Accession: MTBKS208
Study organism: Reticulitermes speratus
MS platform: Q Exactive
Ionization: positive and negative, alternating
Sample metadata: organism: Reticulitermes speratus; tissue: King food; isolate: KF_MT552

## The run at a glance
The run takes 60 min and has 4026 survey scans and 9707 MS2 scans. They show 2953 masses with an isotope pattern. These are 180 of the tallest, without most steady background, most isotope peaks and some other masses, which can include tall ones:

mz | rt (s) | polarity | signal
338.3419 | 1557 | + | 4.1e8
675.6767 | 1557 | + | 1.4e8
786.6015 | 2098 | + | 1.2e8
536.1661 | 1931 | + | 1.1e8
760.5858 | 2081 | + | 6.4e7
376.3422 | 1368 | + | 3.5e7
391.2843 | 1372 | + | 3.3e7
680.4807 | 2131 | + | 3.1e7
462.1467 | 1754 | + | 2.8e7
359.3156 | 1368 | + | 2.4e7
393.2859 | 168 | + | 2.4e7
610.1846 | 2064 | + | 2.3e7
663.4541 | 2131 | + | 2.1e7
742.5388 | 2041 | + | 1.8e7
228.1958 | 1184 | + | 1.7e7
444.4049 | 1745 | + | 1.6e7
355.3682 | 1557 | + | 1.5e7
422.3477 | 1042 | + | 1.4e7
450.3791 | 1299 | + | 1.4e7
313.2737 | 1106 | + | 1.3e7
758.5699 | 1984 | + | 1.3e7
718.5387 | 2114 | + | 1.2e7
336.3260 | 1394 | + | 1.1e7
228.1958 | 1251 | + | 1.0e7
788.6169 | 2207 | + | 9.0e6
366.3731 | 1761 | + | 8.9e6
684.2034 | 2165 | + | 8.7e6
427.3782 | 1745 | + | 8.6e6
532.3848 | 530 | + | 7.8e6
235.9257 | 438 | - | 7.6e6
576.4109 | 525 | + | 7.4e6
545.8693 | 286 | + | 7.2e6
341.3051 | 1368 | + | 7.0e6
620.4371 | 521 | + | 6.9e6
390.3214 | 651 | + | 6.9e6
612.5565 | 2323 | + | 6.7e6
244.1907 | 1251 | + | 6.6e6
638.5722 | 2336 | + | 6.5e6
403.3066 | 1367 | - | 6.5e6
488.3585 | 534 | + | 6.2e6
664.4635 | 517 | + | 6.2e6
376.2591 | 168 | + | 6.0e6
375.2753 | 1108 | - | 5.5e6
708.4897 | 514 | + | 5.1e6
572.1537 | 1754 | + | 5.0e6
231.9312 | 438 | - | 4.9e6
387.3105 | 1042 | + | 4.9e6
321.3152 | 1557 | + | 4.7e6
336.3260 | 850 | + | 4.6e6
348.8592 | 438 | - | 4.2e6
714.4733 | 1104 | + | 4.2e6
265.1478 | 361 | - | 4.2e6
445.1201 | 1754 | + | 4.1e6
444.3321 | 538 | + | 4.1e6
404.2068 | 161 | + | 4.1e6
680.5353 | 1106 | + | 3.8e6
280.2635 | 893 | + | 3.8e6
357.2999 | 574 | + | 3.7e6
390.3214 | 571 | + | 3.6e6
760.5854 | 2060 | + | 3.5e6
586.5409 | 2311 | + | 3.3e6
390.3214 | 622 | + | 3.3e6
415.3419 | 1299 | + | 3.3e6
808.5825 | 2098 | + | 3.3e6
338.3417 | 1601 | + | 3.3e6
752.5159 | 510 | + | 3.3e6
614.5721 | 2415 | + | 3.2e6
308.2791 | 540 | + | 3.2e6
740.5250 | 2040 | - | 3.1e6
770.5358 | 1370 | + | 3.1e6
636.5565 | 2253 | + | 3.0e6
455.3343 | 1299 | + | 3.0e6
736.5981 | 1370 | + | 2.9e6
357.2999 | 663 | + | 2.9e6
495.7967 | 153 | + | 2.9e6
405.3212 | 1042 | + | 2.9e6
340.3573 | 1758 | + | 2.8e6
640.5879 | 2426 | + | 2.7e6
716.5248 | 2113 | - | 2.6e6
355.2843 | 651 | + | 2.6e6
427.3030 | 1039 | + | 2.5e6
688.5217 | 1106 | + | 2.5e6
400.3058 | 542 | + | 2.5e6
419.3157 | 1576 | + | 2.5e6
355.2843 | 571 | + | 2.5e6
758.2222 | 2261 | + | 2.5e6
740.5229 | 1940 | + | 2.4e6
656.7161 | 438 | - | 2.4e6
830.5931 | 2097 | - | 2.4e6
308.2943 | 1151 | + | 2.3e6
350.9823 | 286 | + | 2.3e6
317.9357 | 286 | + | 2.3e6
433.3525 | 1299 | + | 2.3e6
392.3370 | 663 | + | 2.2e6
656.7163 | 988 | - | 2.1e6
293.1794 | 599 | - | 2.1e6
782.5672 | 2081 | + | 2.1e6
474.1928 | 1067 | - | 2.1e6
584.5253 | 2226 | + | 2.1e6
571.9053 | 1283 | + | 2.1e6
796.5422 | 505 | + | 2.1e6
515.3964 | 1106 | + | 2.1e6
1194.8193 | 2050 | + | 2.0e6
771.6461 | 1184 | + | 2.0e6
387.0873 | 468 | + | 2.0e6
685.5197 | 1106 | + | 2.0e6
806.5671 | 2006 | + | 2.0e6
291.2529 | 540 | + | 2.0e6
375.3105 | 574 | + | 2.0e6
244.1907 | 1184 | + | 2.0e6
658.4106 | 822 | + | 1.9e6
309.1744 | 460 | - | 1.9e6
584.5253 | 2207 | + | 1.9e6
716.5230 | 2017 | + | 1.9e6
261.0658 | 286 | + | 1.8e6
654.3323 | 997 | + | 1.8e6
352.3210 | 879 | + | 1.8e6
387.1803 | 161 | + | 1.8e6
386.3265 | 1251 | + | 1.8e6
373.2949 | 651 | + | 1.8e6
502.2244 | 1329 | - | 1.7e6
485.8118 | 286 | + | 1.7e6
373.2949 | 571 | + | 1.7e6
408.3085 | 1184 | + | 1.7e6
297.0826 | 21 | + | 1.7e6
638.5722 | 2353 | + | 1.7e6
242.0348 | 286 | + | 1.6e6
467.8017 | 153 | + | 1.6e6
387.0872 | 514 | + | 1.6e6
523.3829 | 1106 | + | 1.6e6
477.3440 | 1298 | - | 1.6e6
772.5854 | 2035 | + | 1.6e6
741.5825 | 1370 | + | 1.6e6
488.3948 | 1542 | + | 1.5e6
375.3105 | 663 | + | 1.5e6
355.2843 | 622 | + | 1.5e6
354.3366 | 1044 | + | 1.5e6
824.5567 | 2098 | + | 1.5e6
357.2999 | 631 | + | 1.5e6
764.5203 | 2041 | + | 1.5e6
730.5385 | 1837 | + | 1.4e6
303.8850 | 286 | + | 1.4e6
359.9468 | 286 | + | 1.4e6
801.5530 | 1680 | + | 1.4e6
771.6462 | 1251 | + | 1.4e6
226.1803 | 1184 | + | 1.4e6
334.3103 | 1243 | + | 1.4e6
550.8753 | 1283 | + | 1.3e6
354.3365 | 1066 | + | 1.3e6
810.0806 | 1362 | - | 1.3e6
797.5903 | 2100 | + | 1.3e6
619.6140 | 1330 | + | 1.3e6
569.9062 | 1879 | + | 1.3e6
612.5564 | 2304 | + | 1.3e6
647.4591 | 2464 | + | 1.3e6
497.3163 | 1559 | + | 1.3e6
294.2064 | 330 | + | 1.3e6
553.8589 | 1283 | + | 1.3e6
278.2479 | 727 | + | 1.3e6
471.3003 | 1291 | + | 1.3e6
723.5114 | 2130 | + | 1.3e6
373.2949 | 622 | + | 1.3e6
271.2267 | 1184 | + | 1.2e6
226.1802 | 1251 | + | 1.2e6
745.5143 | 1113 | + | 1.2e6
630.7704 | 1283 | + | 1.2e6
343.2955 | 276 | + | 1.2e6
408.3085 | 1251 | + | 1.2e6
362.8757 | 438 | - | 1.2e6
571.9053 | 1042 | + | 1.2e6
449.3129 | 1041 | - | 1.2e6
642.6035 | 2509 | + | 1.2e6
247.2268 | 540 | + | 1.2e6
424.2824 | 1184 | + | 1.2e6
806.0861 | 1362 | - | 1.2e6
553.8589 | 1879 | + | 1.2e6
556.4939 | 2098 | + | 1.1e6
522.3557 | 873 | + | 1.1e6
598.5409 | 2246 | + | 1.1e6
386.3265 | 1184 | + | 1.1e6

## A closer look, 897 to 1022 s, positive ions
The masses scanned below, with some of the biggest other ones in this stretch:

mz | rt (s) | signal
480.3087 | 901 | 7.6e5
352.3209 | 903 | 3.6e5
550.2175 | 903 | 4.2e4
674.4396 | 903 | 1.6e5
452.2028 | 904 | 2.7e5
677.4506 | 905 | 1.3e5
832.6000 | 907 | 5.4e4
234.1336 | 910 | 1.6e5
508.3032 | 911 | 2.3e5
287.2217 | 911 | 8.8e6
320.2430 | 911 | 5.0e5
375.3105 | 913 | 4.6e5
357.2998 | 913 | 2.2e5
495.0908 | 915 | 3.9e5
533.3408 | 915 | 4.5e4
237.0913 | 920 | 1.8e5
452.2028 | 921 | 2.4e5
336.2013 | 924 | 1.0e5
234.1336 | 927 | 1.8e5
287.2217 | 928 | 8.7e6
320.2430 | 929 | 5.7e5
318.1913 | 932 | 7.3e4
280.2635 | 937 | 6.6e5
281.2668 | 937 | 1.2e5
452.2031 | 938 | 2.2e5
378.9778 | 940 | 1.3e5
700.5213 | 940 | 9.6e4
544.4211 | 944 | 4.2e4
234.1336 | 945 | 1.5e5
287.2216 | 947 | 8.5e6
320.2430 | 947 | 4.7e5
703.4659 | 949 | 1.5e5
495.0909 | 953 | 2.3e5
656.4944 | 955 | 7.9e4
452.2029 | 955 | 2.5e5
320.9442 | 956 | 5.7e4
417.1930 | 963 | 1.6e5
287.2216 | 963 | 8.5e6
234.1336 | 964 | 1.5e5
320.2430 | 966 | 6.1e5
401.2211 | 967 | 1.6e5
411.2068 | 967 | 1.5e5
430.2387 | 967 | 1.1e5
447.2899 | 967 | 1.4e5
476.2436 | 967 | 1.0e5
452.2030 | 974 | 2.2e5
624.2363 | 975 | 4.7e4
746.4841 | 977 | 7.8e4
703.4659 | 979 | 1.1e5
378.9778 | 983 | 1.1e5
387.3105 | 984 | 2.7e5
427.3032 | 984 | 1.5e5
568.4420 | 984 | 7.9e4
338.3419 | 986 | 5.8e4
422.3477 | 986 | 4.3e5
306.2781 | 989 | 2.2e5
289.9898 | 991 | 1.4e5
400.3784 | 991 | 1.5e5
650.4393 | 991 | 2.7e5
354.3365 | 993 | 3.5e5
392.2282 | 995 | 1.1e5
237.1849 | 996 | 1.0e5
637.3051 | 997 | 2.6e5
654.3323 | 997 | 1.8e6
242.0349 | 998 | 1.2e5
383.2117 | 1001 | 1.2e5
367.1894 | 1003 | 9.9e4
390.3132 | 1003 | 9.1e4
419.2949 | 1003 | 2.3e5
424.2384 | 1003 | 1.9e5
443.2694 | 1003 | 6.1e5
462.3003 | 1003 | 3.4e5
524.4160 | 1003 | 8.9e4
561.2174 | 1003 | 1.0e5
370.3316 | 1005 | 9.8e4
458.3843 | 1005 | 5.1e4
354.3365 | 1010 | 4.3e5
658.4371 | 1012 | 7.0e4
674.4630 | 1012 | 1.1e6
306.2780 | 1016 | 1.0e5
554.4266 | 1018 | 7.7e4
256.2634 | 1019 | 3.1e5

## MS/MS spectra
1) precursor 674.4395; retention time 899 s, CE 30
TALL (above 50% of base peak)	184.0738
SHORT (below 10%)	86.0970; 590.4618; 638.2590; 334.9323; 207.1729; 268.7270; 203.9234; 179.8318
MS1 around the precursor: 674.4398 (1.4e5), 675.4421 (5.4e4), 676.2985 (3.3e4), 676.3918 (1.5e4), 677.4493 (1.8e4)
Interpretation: Likely the lipid PS 29:1 (C35H66NO10P, [M+H-H2O]+).
Fragment ions:
184.0738: C5H15NO4P+
86.0970: C5H12N+

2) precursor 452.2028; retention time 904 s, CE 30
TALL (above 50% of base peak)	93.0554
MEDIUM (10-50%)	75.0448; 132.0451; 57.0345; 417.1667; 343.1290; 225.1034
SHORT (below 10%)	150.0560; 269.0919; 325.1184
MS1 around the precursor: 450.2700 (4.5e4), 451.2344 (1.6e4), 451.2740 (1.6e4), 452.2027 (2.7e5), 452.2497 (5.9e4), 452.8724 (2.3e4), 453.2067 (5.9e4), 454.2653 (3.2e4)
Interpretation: Ion C21H30N3O8+, likely [M+NH4]+ of C21H26N2O8; structure open. Likely class: Benzene and substituted derivatives.
Ranked candidates for C21H26N2O8 [M+NH4]+:
0.21 O=C(Nc1ccc(Cc2ccc(NC(=O)OCC(O)CO)cc2)cc1)OCC(O)CO (in silico)
0.06 O=C(Nc1ccc(Cc2ccc(NC(=O)OC(CO)CO)cc2)cc1)OC(CO)CO
0.73 other
Fragment ions:
417.1667: C21H25N2O7+ (loss of H2O + NH3)
343.1290: C18H19N2O5+
325.1184: C18H17N2O4+
225.1034: C14H13N2O+
150.0560: C8H8NO2+
132.0451: C8H6NO+
93.0554: C3H9O3+
75.0448: C3H7O2+
57.0345: C3H5O+

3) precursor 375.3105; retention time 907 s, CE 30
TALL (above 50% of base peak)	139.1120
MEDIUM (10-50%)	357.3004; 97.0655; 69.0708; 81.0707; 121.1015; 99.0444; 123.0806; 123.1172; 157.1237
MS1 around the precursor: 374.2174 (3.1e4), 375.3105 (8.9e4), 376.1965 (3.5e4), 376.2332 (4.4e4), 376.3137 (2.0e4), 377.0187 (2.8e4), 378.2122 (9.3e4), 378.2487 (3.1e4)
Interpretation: Ion C21H43O5+, likely [M+H]+ of C21H42O5; structure open.
Fragment ions:
357.3004: C21H41O4+ (loss of H2O)
157.1237: C9H17O2+
139.1120: C9H15O+
123.1172: C9H15+
123.0806: C8H11O+
121.1015: C9H13+
99.0444: C5H7O2+
97.0655: C6H9O+
81.0707: C6H9+
69.0708: C5H9+

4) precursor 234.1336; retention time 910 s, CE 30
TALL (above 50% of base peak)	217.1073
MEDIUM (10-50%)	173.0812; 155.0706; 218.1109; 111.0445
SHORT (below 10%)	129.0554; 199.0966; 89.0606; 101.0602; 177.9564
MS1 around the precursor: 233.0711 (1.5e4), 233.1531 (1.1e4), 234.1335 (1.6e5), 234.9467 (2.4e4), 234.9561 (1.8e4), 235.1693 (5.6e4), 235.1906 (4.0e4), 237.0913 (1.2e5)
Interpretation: The ion is C10H20NO5+.
Fragment ions:
217.1073: C10H17O5+ (loss of NH3)
199.0966: C10H15O4+ (loss of H2O + NH3)
173.0812: C8H13O4+ (loss of C2H7NO)
155.0706: C8H11O3+
129.0554: C6H9O3+
111.0445: C6H7O2+
101.0602: C5H9O2+
89.0606: C4H9O2+

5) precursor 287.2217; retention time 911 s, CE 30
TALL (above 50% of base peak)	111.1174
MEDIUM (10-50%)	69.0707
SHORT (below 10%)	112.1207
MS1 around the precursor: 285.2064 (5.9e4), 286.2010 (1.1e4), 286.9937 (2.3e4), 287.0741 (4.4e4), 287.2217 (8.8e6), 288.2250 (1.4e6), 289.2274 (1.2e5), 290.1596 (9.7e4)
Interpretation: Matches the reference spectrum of 2,2,4-Trimethyl-1,3-pentadienol diisobutyrate. Formula C16H30O4, ion [M+H]+, structure CC(C)C(=O)OCC(C)(C)C(OC(=O)C(C)C)C(C)C.
Fragment ions:
111.1174: C8H15+
69.0707: C5H9+

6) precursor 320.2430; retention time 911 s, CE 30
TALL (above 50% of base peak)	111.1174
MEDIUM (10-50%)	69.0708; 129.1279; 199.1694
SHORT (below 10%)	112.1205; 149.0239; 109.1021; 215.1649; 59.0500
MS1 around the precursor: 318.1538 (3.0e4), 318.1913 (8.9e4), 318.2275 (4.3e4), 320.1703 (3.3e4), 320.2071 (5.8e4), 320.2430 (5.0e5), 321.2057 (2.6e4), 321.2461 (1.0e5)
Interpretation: Ion C16H34NO5+, likely [M+NH4]+ of C16H30O5; structure open.
Fragment ions:
199.1694: C12H23O2+
129.1279: C8H17O+
111.1174: C8H15+
69.0708: C5H9+

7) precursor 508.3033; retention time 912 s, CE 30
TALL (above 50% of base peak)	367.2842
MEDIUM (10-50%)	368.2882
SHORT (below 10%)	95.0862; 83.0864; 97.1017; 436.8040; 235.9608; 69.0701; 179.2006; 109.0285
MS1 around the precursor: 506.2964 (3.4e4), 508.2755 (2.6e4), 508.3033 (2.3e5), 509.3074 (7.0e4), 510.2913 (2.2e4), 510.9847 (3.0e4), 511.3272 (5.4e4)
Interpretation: The ion is C24H47NO8P+.

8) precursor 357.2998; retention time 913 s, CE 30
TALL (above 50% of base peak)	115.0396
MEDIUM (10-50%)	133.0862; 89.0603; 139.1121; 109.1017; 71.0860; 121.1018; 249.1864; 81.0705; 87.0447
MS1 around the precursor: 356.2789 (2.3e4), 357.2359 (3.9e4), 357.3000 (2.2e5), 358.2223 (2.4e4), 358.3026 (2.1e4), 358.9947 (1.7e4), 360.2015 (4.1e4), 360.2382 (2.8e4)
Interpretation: Ion C21H41O4+, likely [M+H]+ of C21H40O4; structure open.
Ranked candidates for C21H40O4 [M+H]+:
0.07 5-hexadecoxy-5-oxopentanoic acid, CCCCCCCCCCCCCCCCOC(=O)CCCC(=O)O
0.03 bis(2-ethylhexyl) pentanedioate, CCCCC(CC)COC(=O)CCCC(=O)OCC(CC)CCCC
0.90 other
Fragment ions:
139.1121: C9H15O+
121.1018: C9H13+
115.0396: C5H7O3+
109.1017: C8H13+
87.0447: C4H7O2+
81.0705: C6H9+
71.0860: C5H11+

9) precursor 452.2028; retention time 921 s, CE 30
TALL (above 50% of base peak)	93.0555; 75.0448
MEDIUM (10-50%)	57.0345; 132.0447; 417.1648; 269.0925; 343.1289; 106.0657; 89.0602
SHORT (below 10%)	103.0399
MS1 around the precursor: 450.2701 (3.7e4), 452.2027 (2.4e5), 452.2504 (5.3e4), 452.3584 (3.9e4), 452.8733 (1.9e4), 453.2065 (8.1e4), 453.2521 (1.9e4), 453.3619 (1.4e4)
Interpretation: Ion C21H30N3O8+, likely [M+NH4]+ of C21H26N2O8; structure open. Likely class: Benzene and substituted derivatives.
Ranked candidates for C21H26N2O8 [M+NH4]+:
0.21 O=C(Nc1ccc(Cc2ccc(NC(=O)OCC(O)CO)cc2)cc1)OCC(O)CO (in silico)
0.06 O=C(Nc1ccc(Cc2ccc(NC(=O)OC(CO)CO)cc2)cc1)OC(CO)CO
0.73 other
Fragment ions:
343.1289: C18H19N2O5+
132.0447: C8H6NO+
106.0657: C7H8N+
103.0399: C4H7O3+
93.0555: C3H9O3+
89.0602: C4H9O2+
75.0448: C3H7O2+
57.0345: C3H5O+

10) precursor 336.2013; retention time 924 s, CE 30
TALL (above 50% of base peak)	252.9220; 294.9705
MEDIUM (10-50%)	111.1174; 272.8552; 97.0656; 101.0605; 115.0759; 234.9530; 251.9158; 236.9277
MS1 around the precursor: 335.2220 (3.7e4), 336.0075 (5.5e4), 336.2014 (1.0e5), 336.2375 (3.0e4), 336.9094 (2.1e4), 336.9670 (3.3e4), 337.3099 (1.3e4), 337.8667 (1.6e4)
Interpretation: Ion formula probably C15H30NO7+. The call may need more than this one scan. Much of the strong signal is not assigned to this ion. The spectrum may be mixed.

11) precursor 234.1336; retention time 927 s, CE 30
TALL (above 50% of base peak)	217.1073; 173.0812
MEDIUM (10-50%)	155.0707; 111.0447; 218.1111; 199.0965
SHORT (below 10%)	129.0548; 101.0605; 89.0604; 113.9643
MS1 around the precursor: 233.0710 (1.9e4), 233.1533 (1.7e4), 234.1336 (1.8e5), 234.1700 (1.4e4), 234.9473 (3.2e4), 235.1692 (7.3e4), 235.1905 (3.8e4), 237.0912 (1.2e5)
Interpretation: The ion is C10H20NO5+.
Fragment ions:
217.1073: C10H17O5+ (loss of NH3)
199.0965: C10H15O4+ (loss of H2O + NH3)
173.0812: C8H13O4+ (loss of C2H7NO)
155.0707: C8H11O3+
129.0548: C6H9O3+
111.0447: C6H7O2+
101.0605: C5H9O2+
89.0604: C4H9O2+

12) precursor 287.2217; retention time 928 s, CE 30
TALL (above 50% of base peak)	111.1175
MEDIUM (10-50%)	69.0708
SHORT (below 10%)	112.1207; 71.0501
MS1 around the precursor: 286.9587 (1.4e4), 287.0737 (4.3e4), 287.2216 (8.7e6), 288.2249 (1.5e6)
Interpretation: Best structure, with high confidence: 2,2,4-Trimethyl-1,3-pentadienol diisobutyrate, CC(C)C(=O)OCC(C)(C)C(OC(=O)C(C)C)C(C)C (C16H30O4, [M+H]+). Likely class: Carboxylic acids and derivatives.
Ranked candidates for C16H30O4 [M+H]+:
0.93 2,2,4-Trimethyl-1,3-pentadienol diisobutyrate, CC(C)C(=O)OCC(C)(C)C(OC(=O)C(C)C)C(C)C
0.07 other
Fragment ions:
111.1175: C8H15+
69.0708: C5H9+

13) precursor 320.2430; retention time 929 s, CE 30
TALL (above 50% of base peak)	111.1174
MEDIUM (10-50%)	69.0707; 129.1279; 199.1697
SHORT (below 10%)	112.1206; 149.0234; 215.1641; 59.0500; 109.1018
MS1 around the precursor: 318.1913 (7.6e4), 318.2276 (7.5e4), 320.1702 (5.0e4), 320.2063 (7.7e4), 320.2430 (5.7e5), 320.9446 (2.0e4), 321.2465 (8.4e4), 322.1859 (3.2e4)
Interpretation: Ion C16H34NO5+, likely [M+NH4]+ of C16H30O5; structure open.
Fragment ions:
199.1697: C12H23O2+
129.1279: C8H17O+
111.1174: C8H15+
69.0707: C5H9+

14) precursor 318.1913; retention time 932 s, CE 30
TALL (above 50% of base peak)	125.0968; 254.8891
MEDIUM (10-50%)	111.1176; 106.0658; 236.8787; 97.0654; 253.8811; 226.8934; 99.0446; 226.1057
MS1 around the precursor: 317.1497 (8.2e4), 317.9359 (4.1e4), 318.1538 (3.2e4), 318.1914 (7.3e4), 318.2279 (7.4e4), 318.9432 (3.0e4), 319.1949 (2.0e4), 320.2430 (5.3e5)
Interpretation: Ion formula probably C15H28NO6+. The call may need more than this one scan. The spectrum may be mixed.
Fragment ions:
125.0968: C8H13O+
111.1176: C8H15+
99.0446: C5H7O2+
97.0654: C6H9O+

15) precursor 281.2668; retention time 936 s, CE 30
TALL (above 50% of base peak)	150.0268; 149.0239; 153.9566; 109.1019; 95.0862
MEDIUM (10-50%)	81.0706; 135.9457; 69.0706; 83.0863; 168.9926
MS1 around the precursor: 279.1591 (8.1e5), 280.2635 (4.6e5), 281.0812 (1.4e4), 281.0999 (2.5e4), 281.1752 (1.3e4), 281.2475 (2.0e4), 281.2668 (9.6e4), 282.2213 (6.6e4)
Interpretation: No confident formula. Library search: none.

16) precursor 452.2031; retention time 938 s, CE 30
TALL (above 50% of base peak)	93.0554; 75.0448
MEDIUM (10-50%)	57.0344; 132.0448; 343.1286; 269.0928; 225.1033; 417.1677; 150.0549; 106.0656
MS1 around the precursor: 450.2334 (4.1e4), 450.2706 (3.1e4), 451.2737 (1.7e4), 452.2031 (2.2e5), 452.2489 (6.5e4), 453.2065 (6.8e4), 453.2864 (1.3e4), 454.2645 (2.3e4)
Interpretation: Ion C21H30N3O8+, likely [M+NH4]+ of C21H26N2O8; structure open. Likely class: Benzene and substituted derivatives.
Ranked candidates for C21H26N2O8 [M+NH4]+:
0.21 O=C(Nc1ccc(Cc2ccc(NC(=O)OCC(O)CO)cc2)cc1)OCC(O)CO (in silico)
0.06 O=C(Nc1ccc(Cc2ccc(NC(=O)OC(CO)CO)cc2)cc1)OC(CO)CO
0.73 other
Fragment ions:
417.1677: C21H25N2O7+ (loss of H2O + NH3)
225.1033: C14H13N2O+
150.0549: C8H8NO2+
132.0448: C8H6NO+
106.0656: C7H8N+
93.0554: C3H9O3+
75.0448: C3H7O2+
57.0344: C3H5O+

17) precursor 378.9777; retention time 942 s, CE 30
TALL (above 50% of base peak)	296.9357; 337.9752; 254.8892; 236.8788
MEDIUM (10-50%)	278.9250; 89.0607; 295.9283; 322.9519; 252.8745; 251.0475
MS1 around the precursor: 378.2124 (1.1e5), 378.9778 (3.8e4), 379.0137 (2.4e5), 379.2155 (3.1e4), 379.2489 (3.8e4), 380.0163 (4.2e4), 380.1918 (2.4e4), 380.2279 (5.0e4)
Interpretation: Likely inorganic or metal-containing ion. The spectrum may be mixed.

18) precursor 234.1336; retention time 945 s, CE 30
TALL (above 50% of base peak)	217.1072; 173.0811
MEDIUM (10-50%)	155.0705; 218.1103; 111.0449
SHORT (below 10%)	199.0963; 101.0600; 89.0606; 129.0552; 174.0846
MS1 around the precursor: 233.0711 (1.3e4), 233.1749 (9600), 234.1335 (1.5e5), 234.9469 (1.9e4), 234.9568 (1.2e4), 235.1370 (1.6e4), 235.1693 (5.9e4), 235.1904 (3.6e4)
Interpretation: Likely Lactone G (AA-DEG), O=C1CCCCC(=O)OCCOCCO1 (C10H16O5, [M+NH4]+).
Ranked candidates for C10H16O5 [M+NH4]+:
0.82 Lactone G (AA-DEG), O=C1CCCCC(=O)OCCOCCO1
0.18 other
Fragment ions:
217.1072: C10H17O5+ (loss of NH3)
199.0963: C10H15O4+ (loss of H2O + NH3)
173.0811: C8H13O4+ (loss of C2H7NO)
155.0705: C8H11O3+
129.0552: C6H9O3+
111.0449: C6H7O2+
101.0600: C5H9O2+
89.0606: C4H9O2+

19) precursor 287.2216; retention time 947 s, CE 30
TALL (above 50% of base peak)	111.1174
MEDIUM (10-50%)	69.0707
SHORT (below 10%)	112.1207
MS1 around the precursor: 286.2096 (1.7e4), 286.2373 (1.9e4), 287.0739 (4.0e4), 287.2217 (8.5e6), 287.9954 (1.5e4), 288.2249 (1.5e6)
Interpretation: [M+H]+, C16H30O4, CC(C)C(=O)OCC(C)(C)C(OC(=O)C(C)C)C(C)C, 2,2,4-Trimethyl-1,3-pentadienol diisobutyrate [level 2].
Fragment ions:
111.1174: C8H15+
69.0707: C5H9+

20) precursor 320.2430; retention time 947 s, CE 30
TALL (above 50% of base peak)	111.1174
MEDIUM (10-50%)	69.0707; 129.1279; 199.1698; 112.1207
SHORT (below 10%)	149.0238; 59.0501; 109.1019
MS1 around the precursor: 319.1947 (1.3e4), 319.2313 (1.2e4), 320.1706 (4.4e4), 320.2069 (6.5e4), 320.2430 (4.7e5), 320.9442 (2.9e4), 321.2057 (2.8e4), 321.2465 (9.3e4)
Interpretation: Ion C16H34NO5+, likely [M+NH4]+ of C16H30O5; structure open.
Fragment ions:
199.1698: C12H23O2+
129.1279: C8H17O+
111.1174: C8H15+
69.0707: C5H9+

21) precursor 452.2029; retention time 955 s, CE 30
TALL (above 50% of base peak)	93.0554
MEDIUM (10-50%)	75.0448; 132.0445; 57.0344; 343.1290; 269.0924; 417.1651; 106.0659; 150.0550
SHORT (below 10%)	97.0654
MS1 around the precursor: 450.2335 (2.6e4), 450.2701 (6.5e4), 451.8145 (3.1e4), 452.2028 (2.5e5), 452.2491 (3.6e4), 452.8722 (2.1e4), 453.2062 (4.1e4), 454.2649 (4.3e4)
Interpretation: Ion C21H30N3O8+, likely [M+NH4]+ of C21H26N2O8; structure open.
Ranked candidates for C21H26N2O8 [M+NH4]+:
0.21 O=C(Nc1ccc(Cc2ccc(NC(=O)OCC(O)CO)cc2)cc1)OCC(O)CO (in silico)
0.06 O=C(Nc1ccc(Cc2ccc(NC(=O)OC(CO)CO)cc2)cc1)OC(CO)CO
0.73 other
Fragment ions:
343.1290: C18H19N2O5+
150.0550: C8H8NO2+
132.0445: C8H6NO+
106.0659: C7H8N+
97.0654: C6H9O+
93.0554: C3H9O3+
75.0448: C3H7O2+
57.0344: C3H5O+

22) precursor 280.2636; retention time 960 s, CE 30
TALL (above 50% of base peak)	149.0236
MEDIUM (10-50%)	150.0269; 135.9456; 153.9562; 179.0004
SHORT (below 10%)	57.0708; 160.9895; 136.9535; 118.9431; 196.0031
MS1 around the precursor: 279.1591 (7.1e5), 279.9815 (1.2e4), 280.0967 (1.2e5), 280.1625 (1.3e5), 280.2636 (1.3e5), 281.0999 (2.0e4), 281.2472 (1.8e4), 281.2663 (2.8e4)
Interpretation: Ion formula probably C18H34NO+. The call may need more than this one scan. Much of the strong signal is not assigned to this ion. The spectrum may be mixed.

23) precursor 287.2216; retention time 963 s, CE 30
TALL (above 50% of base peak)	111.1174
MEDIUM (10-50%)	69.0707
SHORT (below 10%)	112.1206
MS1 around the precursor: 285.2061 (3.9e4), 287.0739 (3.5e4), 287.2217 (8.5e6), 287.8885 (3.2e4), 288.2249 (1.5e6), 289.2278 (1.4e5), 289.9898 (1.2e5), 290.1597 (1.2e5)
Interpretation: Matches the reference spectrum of 2,2,4-Trimethyl-1,3-pentadienol diisobutyrate. Formula C16H30O4, ion [M+H]+, structure CC(C)C(=O)OCC(C)(C)C(OC(=O)C(C)C)C(C)C.
Fragment ions:
111.1174: C8H15+
69.0707: C5H9+

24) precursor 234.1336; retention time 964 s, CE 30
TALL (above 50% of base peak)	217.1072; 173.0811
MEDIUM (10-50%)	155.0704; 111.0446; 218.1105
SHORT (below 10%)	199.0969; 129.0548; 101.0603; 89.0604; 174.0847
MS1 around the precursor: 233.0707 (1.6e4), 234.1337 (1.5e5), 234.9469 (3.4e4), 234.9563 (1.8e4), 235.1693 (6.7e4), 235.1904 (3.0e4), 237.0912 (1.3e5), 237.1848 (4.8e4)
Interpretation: The ion is C10H20NO5+.
Fragment ions:
217.1072: C10H17O5+ (loss of NH3)
199.0969: C10H15O4+ (loss of H2O + NH3)
173.0811: C8H13O4+ (loss of C2H7NO)
155.0704: C8H11O3+
129.0548: C6H9O3+
111.0446: C6H7O2+
101.0603: C5H9O2+
89.0604: C4H9O2+

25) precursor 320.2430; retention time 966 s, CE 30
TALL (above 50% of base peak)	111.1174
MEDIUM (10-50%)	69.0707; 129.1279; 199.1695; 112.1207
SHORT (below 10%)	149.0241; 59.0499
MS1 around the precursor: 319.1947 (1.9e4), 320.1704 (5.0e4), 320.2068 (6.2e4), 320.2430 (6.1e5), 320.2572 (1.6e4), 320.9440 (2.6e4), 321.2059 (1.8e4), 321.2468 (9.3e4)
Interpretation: Ion C16H34NO5+, likely [M+NH4]+ of C16H30O5; structure open.
Fragment ions:
199.1695: C12H23O2+
129.1279: C8H17O+
111.1174: C8H15+
69.0707: C5H9+

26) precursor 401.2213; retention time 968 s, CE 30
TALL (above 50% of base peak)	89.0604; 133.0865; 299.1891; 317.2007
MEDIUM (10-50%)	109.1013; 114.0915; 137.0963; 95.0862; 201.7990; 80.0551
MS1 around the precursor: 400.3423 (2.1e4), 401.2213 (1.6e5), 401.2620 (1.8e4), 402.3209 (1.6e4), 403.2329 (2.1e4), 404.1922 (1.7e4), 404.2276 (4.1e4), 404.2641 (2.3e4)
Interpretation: No confident formula. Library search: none.

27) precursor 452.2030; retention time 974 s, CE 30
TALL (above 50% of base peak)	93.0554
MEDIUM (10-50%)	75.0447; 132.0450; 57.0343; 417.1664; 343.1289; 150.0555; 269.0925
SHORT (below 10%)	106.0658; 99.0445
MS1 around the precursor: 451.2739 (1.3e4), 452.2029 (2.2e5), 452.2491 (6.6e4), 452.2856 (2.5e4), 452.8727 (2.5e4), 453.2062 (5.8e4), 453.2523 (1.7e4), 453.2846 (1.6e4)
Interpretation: Ion C21H30N3O8+, likely [M+NH4]+ of C21H26N2O8; structure open. Likely class: Benzene and substituted derivatives.
Ranked candidates for C21H26N2O8 [M+NH4]+:
0.21 O=C(Nc1ccc(Cc2ccc(NC(=O)OCC(O)CO)cc2)cc1)OCC(O)CO (in silico)
0.06 O=C(Nc1ccc(Cc2ccc(NC(=O)OC(CO)CO)cc2)cc1)OC(CO)CO
0.73 other
Fragment ions:
417.1664: C21H25N2O7+ (loss of H2O + NH3)
343.1289: C18H19N2O5+
150.0555: C8H8NO2+
132.0450: C8H6NO+
106.0658: C7H8N+
99.0445: C5H7O2+
93.0554: C3H9O3+
75.0447: C3H7O2+
57.0343: C3H5O+

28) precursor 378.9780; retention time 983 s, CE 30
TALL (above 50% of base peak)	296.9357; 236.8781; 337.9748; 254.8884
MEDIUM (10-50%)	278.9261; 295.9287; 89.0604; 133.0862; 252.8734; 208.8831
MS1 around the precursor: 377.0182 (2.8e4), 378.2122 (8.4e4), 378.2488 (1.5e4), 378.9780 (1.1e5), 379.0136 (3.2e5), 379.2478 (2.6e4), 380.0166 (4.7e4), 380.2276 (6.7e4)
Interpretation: Likely inorganic or metal-containing ion. The spectrum may be mixed.

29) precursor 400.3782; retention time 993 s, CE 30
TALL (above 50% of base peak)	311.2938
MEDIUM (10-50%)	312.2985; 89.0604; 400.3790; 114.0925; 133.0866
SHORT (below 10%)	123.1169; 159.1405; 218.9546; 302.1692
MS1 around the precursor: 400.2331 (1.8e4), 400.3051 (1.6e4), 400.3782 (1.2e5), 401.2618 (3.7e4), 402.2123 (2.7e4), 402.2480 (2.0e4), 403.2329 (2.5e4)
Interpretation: The ion is C24H50NO3+. This scan alone may not settle the call.

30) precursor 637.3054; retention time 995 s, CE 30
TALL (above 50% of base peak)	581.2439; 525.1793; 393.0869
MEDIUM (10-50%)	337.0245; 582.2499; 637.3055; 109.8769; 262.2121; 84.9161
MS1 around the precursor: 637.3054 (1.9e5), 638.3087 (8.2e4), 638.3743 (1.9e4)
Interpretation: Ion formula probably C33H51O8P2+.
Ranked candidates for C33H50O8P2 [M+H]+:
0.47 CC(C)(C)c1ccc(OP2(=O)OCC3(CO2)COP(=O)(Oc2ccc(C(C)(C)C)cc2C(C)(C)C)OC3)c(C(C)(C)C)c1
0.53 other
Fragment ions:
637.3055: C33H51O8P2+ precursor
581.2439: C29H43O8P2+ (loss of C4H8)
393.0869: C15H23O8P2+
337.0245: C11H15O8P2+

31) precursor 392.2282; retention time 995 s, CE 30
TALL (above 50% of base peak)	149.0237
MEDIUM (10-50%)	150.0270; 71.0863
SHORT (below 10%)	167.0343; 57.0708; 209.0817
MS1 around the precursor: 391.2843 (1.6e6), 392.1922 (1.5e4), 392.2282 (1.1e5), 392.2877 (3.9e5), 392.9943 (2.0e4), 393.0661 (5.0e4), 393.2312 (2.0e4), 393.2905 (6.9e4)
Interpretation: Ion formula probably C18H34NO8+. The call may need more than this one scan. The spectrum may be mixed.
Fragment ions:
167.0343: C8H7O4+
149.0237: C8H5O3+
71.0863: C5H11+
57.0708: C4H9+

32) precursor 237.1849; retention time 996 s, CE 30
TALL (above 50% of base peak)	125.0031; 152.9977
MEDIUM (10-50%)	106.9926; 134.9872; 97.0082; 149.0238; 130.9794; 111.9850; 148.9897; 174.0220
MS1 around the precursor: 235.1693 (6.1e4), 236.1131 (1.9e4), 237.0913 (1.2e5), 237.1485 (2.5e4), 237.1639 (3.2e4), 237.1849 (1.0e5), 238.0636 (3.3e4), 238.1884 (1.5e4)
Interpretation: Ion formula probably C15H25O2+. The call may need more than this one scan. Much of the strong signal is not assigned to this ion. The spectrum may be mixed.

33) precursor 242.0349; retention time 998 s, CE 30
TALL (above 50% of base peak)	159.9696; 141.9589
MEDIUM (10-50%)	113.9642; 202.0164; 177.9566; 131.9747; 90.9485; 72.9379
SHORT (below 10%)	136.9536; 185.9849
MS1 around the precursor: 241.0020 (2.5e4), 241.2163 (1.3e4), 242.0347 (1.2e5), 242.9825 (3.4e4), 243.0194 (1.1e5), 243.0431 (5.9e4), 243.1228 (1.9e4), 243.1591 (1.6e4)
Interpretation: Likely inorganic or metal-containing ion.

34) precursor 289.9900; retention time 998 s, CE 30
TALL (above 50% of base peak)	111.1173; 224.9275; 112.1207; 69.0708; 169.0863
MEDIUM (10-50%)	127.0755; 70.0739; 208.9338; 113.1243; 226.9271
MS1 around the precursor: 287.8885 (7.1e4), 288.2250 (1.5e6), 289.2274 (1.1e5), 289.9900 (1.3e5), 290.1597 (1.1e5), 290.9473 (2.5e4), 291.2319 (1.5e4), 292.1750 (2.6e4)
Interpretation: No confident formula. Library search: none. The spectrum may be mixed.

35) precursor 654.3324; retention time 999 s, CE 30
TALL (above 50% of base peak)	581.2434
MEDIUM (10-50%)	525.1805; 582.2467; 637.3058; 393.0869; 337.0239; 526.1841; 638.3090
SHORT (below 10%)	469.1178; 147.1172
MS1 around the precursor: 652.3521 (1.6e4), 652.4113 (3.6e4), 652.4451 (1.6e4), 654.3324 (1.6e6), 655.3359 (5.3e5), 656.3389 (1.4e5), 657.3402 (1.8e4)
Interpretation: Ion formula probably C33H54NO8P2+. The call may need more than this one scan.
Ranked candidates for C33H50O8P2 [M+NH4]+:
0.30 CC(C)(C)c1ccc(OP2(=O)OCC3(CO2)COP(=O)(Oc2ccc(C(C)(C)C)cc2C(C)(C)C)OC3)c(C(C)(C)C)c1
0.70 other
Fragment ions:
637.3058: C33H51O8P2+ (loss of NH3)
581.2434: C29H43O8P2+ (loss of C4H11N)
525.1805: C25H35O8P2+
469.1178: C21H27O8P2+
393.0869: C15H23O8P2+
337.0239: C11H15O8P2+

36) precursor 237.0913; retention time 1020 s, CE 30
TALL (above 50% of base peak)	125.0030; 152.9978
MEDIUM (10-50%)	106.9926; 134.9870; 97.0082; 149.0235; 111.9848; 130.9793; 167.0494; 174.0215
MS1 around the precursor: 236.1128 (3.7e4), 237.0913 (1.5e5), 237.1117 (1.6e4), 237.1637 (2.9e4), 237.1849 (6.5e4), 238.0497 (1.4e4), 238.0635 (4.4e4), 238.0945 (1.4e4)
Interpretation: No confident formula. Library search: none.

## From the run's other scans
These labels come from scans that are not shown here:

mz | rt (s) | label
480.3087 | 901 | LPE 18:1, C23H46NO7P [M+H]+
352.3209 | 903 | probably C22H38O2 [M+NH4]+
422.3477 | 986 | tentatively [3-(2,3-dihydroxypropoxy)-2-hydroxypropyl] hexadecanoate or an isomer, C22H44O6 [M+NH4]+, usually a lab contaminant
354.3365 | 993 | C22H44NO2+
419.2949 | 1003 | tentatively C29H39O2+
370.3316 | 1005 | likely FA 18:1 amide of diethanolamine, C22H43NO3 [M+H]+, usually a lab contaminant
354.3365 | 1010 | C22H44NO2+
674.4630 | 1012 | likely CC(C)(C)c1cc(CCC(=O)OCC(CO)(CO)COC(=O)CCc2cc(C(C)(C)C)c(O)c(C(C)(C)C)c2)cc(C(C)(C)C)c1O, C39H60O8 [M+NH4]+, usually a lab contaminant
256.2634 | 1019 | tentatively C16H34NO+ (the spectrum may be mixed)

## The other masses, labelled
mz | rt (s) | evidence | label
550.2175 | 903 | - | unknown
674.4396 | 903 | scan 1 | likely PS 29:1, C35H66NO10P [M+H-H2O]+
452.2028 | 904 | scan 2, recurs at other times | probably C21H26N2O8 [M+NH4]+ (perhaps background, or a peak's tail)
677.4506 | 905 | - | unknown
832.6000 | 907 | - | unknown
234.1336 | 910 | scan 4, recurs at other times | C10H20NO5+ (perhaps background, or a peak's tail)
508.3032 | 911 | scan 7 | probably C24H47NO8P+
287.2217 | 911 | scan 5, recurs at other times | putatively 2,2,4-Trimethyl-1,3-pentadienol diisobutyrate, C16H30O4 [M+H]+, usually a lab contaminant (perhaps background, or a peak's tail)
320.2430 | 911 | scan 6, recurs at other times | probably C16H30O5 [M+NH4]+ (perhaps background, or a peak's tail)
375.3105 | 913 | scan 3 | probably C21H42O5 [M+H]+
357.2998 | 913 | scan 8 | probably C21H40O4 [M+H]+
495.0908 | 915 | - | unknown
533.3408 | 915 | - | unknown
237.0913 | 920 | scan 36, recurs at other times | unknown (perhaps background, or a peak's tail)
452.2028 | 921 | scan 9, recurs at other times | probably C21H26N2O8 [M+NH4]+ (perhaps background, or a peak's tail)
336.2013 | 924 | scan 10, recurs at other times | tentatively C15H30NO7+ (the spectrum may be mixed) (perhaps background, or a peak's tail)
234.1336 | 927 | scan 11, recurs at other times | C10H20NO5+ (perhaps background, or a peak's tail)
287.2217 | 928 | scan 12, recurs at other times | 2,2,4-Trimethyl-1,3-pentadienol diisobutyrate, C16H30O4 [M+H]+, usually a lab contaminant (perhaps background, or a peak's tail)
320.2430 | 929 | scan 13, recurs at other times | probably C16H30O5 [M+NH4]+ (perhaps background, or a peak's tail)
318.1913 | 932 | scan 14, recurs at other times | tentatively C15H28NO6+ (the spectrum may be mixed) (perhaps background, or a peak's tail)
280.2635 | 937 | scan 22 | tentatively C18H34NO+ (the spectrum may be mixed)
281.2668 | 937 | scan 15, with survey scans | probably an isotope peak of 280.2635
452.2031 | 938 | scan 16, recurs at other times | probably C21H26N2O8 [M+NH4]+ (perhaps background, or a peak's tail)
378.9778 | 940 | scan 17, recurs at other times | probably an inorganic or metal-containing ion (perhaps background, or a peak's tail)
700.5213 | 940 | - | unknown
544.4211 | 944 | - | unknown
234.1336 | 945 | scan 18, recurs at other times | likely Lactone G (AA-DEG), C10H16O5 [M+NH4]+, usually a lab contaminant (perhaps background, or a peak's tail)
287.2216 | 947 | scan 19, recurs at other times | putatively 2,2,4-Trimethyl-1,3-pentadienol diisobutyrate, C16H30O4 [M+H]+, usually a lab contaminant (perhaps background, or a peak's tail)
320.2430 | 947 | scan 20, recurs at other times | probably C16H30O5 [M+NH4]+ (perhaps background, or a peak's tail)
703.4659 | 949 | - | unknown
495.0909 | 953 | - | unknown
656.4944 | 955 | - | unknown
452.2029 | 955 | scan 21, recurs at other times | probably C21H26N2O8 [M+NH4]+ (perhaps background, or a peak's tail)
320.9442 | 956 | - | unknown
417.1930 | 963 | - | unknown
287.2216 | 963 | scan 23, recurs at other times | putatively 2,2,4-Trimethyl-1,3-pentadienol diisobutyrate, C16H30O4 [M+H]+, usually a lab contaminant (perhaps background, or a peak's tail)
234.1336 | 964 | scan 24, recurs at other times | C10H20NO5+ (perhaps background, or a peak's tail)
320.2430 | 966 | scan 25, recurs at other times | probably C16H30O5 [M+NH4]+ (perhaps background, or a peak's tail)
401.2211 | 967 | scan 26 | unknown
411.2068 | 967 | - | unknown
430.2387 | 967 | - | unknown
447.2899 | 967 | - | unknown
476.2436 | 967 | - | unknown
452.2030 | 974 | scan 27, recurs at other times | probably C21H26N2O8 [M+NH4]+ (perhaps background, or a peak's tail)
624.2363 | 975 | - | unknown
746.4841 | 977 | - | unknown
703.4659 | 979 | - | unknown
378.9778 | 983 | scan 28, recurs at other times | probably an inorganic or metal-containing ion (perhaps background, or a peak's tail)
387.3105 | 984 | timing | probably [M+H-H2O]+ of the molecule that gives 422.3477 (C22H44O6), usually a lab contaminant
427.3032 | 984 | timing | probably [M+Na]+ of the molecule that gives 422.3477 (C22H44O6), usually a lab contaminant
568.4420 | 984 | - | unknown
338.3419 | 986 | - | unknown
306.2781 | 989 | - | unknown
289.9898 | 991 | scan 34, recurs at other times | unknown (perhaps background, or a peak's tail)
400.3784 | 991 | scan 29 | probably C24H50NO3+
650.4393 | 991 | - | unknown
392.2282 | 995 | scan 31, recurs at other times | tentatively C18H34NO8+ (the spectrum may be mixed) (perhaps background, or a peak's tail)
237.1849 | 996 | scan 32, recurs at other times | tentatively C15H25O2+ (the spectrum may be mixed) (perhaps background, or a peak's tail)
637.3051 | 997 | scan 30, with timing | C33H51O8P2+, probably an in-source fragment of the molecule that gives 654.3323 (tentatively C33H54NO8P2+)
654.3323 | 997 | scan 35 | tentatively C33H54NO8P2+
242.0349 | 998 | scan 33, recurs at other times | probably an inorganic or metal-containing ion (perhaps background, or a peak's tail)
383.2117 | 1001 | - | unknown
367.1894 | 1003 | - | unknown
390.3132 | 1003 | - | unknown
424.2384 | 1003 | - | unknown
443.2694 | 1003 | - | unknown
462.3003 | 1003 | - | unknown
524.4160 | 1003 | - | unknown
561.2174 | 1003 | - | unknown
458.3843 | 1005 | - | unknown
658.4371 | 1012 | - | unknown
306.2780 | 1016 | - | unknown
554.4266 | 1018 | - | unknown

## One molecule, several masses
- At 986 s, 3 masses probably come from one molecule, tentatively [3-(2,3-dihydroxypropoxy)-2-hydroxypropyl] hexadecanoate or an isomer (C22H44O6), usually a lab contaminant: 422.3477 [M+NH4]+, 427.3032 [M+Na]+ and 387.3105 [M+H-H2O]+.